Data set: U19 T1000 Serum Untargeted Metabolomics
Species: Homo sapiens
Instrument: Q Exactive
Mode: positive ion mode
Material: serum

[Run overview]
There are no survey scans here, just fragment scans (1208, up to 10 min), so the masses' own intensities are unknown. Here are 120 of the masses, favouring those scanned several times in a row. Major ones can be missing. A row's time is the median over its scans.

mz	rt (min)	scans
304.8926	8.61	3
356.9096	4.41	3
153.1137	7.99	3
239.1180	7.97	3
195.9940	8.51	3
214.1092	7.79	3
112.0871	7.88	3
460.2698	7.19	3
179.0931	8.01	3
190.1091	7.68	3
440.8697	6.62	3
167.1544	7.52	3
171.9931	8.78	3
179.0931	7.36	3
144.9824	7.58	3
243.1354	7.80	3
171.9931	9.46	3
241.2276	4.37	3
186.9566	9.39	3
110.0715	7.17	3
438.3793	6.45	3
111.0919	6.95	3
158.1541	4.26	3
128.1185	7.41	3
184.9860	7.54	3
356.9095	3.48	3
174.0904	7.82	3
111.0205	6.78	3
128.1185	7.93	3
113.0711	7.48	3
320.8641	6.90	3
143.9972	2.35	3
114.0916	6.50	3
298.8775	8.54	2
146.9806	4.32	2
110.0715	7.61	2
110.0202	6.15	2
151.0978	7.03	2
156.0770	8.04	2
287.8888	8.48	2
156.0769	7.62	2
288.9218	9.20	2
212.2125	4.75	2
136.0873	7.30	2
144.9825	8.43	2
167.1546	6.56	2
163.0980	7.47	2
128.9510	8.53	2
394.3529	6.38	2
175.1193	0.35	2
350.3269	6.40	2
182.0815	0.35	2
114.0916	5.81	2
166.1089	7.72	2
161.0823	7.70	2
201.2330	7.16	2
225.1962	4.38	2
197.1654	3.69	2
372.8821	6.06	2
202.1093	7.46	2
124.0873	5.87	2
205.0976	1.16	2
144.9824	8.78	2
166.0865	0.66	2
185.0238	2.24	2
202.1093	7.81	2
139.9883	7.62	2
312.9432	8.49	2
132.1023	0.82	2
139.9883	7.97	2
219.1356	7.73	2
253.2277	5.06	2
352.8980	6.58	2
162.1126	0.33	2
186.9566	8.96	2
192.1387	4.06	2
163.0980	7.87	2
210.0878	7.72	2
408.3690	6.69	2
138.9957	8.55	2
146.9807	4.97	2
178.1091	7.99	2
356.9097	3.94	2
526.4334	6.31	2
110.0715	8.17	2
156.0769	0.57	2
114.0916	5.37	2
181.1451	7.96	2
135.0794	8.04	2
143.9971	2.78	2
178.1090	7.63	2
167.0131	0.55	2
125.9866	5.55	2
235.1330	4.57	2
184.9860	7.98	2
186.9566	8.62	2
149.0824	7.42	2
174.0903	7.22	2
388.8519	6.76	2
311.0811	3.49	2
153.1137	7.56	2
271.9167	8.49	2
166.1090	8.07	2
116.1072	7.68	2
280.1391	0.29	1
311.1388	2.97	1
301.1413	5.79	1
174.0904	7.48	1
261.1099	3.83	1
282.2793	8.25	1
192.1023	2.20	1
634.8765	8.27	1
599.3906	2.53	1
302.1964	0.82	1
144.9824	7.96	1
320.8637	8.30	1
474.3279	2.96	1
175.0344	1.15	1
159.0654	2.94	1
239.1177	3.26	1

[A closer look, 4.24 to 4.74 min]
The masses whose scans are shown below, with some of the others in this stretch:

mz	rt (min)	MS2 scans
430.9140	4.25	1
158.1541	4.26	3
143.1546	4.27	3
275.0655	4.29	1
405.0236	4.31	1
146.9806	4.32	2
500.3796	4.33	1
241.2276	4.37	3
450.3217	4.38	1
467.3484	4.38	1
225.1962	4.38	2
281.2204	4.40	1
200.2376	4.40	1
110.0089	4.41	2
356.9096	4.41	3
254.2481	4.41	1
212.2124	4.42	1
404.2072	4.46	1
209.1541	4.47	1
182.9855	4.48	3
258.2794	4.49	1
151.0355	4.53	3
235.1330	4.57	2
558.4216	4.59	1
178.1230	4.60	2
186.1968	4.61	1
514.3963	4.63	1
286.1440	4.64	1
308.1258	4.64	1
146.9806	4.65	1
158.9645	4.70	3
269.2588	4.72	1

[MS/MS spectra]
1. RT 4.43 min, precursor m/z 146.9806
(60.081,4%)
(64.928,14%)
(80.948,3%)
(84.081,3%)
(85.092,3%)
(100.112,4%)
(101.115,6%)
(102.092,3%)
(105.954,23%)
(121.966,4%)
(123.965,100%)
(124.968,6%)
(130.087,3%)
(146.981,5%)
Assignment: Reads as inorganic or metal-containing ion. Estimated probability 0.80.

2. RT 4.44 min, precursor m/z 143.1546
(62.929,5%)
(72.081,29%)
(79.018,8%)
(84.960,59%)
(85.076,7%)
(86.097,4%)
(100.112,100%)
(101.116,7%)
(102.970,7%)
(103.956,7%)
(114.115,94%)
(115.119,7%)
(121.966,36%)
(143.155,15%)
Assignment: Likely formula C8H18N2 ([M+H]+, ion C8H19N2+). Estimated probability 0.75.
Peak assignments:
- 72.081: C4H10N+ (loss of C4H9N)
- 85.076: C4H9N2+ (loss of C4H10)
- 86.097: C5H12N+ (loss of C3H7N)
- 100.112: C6H14N+ (loss of C2H5N)
- 143.155: precursor

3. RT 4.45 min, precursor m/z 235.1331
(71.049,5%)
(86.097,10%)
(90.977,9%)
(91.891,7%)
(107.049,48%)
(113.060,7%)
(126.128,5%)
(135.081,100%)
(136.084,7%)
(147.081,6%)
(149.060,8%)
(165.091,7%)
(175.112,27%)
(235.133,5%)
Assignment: Likely formula C14H18O3 ([M+H]+, ion C14H19O3+). Estimated probability 0.81.
Peak assignments:
- 71.049: C4H7O+
- 107.049: C7H7O+
- 113.060: C6H9O2+
- 135.081: C9H11O+
- 147.081: C10H11O+ (loss of C4H8O2)
- 149.060: C9H9O2+ (loss of C5H10O)
- 165.091: C10H13O2+ (loss of C4H6O)
- 175.112: C12H15O+ (loss of C2H4O2)
- 235.133: precursor

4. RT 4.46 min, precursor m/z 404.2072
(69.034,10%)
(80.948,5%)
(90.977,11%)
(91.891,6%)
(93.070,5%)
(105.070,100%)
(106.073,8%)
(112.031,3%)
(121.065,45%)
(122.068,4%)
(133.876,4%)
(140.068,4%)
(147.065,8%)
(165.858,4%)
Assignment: [M+NH4]+ of C22H26O6; best candidate, uncertain: Cc1ccc(C2OC3COC(c4ccc(C)cc4)OC3C(C(O)CO)O2)cc1. Estimated probability 0.63.
Peak assignments:
- 69.034: C4H5O+
- 93.070: C7H9+
- 105.070: C8H9+
- 121.065: C8H9O+
- 147.065: C6H11O4+
Candidates for C22H26O6 [M+NH4]+, with the chance of each:
- Cc1ccc(C2OC3COC(c4ccc(C)cc4)OC3C(C(O)CO)O2)cc1: 63%
- not listed: 37%

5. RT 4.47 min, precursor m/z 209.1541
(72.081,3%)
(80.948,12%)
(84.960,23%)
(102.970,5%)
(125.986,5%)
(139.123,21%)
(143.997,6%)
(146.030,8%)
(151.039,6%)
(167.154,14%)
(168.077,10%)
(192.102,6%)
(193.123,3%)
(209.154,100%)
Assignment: Best ion formula, uncertain: C13H21O2+. Another ion of the same compound would help confirm this.

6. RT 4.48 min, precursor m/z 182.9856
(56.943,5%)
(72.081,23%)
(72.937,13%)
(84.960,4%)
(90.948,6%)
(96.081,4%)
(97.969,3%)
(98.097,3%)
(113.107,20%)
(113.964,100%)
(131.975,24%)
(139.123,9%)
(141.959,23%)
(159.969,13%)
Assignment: Reads as inorganic or metal-containing ion. Estimated probability 0.80.

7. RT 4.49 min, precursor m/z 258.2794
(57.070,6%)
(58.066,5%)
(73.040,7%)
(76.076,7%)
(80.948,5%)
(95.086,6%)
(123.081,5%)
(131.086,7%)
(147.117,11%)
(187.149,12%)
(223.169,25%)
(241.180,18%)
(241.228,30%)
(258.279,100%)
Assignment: Best ion formula, uncertain: C16H36NO+. This scan alone may not settle the call.

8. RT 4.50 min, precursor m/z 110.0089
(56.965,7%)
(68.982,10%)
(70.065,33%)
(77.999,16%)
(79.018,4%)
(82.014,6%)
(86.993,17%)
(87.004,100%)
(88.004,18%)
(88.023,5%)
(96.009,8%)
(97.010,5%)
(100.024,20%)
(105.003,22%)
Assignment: Probably not a sample metabolite as such: magnesium adduct ion, MgC3H4NO2+. Estimated probability 0.94.

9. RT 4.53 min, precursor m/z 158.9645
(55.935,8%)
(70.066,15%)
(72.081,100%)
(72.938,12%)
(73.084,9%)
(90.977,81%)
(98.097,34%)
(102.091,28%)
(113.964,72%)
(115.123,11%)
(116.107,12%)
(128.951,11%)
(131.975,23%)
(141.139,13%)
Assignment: Reads as salt cluster ion. This scan alone may not settle the call. Estimated probability 0.78.

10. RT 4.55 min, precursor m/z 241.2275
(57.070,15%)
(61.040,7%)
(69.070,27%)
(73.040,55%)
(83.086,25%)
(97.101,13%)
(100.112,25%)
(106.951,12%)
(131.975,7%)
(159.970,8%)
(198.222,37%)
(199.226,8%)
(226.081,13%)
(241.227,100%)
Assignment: Likely formula C14H28N2O ([M+H]+, ion C14H29N2O+). Estimated probability 0.87.
Peak assignments:
- 57.070: C4H9+
- 69.070: C5H9+
- 73.040: C2H5N2O+
- 83.086: C6H11+
- 97.101: C7H13+
- 100.112: C6H14N+
- 198.222: C13H28N+ (loss of HNCO)
- 241.227: precursor
Candidates for C14H28N2O [M+H]+, with the chance of each:
- 5,5-dipentyl-1,3-diazinan-2-one, CCCCCC1(CCCCC)CNC(=O)NC1: 8%
- 4-undecylimidazolidin-2-one, CCCCCCCCCCCC1CNC(=O)N1: 8%
- not listed: 84%

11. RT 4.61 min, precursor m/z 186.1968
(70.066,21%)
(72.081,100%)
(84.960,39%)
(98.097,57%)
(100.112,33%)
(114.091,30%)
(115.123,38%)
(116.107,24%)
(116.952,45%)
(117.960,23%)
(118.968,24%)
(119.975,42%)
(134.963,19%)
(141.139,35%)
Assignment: Likely formula C10H23N3 ([M+H]+, ion C10H24N3+).

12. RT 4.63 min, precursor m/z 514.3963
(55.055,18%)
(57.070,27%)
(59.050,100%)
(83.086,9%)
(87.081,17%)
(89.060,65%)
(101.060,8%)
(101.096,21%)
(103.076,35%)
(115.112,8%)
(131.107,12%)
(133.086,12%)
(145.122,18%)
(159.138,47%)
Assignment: Best ion formula, uncertain: C25H56NO9+. Estimated probability 0.58.
Peak assignments:
- 55.055: C4H7+
- 57.070: C4H9+
- 59.050: C3H7O+
- 83.086: C6H11+
- 87.081: C5H11O+
- 89.060: C4H9O2+
- 101.060: C5H9O2+
- 101.096: C6H13O+
- 103.076: C5H11O2+
- 115.112: C7H15O+
- 131.107: C7H15O2+
- 133.086: C6H13O3+
- 145.122: C8H17O2+
- 159.138: C9H19O2+

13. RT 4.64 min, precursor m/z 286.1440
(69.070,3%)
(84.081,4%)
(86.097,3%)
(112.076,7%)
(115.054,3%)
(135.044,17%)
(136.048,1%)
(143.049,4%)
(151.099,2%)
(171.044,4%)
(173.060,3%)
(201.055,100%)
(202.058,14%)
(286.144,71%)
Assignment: Piperine, C17H19NO3, [M+H]+, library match (level 2). SMILES O=C(C=CC=Cc1ccc2c(c1)OCO2)N1CCCCC1.
Peak assignments:
- 69.070: C5H9+
- 84.081: C5H10N+ tetrahydropyridinium (piperidine type)
- 86.097: C5H12N+ (*N1CCCCC1)
- 112.076: C6H10NO+ (*C(=O)N1CCCCC1)
- 115.054: C9H7+
- 135.044: C8H7O2+
- 143.049: C10H7O+
- 171.044: C11H7O2+
- 173.060: C11H9O2+ (*C=CC=Cc1ccc2c(c1)OCO2)
- 201.055: C12H9O3+ (*C(=O)C=CC=Cc1ccc2c(c1)OCO2)
- 286.144: precursor

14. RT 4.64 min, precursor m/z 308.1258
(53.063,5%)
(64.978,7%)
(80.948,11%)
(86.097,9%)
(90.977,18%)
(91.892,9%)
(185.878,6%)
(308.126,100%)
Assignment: Elutes with scan 13, and together they fit one molecule, C17H19NO3, as [M+H]+ there and [M+Na]+ here. That would make the ion C17H19NNaO3+.

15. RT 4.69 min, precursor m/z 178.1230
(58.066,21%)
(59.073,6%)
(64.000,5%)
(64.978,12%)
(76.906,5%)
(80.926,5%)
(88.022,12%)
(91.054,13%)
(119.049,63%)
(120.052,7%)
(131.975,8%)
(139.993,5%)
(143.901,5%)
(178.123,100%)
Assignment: The ion is C11H16NO+. This scan alone may not settle the call. Estimated probability 0.98.
Peak assignments:
- 58.066: C3H8N+
- 91.054: C7H7+ (loss of C4H9NO)
- 119.049: C8H7O+ (loss of C3H9N)
- 178.123: precursor

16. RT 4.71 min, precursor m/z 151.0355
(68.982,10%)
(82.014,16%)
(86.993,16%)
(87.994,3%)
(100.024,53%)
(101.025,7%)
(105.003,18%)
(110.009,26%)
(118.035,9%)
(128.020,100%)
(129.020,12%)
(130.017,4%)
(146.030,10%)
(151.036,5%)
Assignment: Probably not a sample metabolite as such: magnesium adduct ion, MgC5H7N2O2+. Estimated probability 0.79.

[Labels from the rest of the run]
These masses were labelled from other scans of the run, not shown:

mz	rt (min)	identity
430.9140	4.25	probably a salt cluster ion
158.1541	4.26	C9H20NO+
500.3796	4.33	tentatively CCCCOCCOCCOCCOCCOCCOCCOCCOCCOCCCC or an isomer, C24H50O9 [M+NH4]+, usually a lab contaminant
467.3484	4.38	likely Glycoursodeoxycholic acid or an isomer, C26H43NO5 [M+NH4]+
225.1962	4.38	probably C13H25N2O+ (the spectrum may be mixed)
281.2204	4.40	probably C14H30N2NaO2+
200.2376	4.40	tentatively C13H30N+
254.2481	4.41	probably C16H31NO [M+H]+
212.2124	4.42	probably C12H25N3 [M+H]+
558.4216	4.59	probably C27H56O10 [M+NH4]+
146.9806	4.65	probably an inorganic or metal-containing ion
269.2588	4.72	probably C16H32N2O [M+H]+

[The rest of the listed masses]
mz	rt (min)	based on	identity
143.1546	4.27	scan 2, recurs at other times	probably C8H18N2 [M+H]+ (perhaps background, or a peak's tail)
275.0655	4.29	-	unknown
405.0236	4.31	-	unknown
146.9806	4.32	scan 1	probably an inorganic or metal-containing ion
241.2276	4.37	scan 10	probably C14H28N2O [M+H]+
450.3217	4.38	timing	probably [M+H]+ of the molecule that gives 467.3484 (likely Glycoursodeoxycholic acid or an isomer)
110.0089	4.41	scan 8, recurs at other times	probably a magnesium adduct ion (perhaps background, or a peak's tail)
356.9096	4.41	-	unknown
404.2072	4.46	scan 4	tentatively Cc1ccc(C2OC3COC(c4ccc(C)cc4)OC3C(C(O)CO)O2)cc1, C22H26O6 [M+NH4]+
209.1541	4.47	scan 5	tentatively C13H21O2+
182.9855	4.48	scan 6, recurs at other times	probably an inorganic or metal-containing ion (perhaps background, or a peak's tail)
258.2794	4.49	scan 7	tentatively C16H36NO+
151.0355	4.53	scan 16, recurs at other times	probably a magnesium adduct ion (perhaps background, or a peak's tail)
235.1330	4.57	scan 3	probably C14H18O3 [M+H]+
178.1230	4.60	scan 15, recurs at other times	probably C11H16NO+ (perhaps background, or a peak's tail)
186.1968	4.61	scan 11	probably C10H23N3 [M+H]+
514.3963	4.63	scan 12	tentatively C25H56NO9+
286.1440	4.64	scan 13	putatively Piperine, C17H19NO3 [M+H]+
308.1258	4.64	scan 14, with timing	probably [M+Na]+ of the molecule that gives 286.1440 (putatively Piperine)
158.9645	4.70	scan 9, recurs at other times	probably a salt cluster ion (perhaps background, or a peak's tail)

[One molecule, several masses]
- At 4.38 min, 2 masses probably come from one molecule, likely Glycoursodeoxycholic acid or an isomer (C26H43NO5): 467.3484 [M+NH4]+ and 450.3217 [M+H]+.
- At 4.64 min, 2 masses probably come from one molecule, putatively Piperine (C17H19NO3): 286.1440 [M+H]+ and 308.1258 [M+Na]+.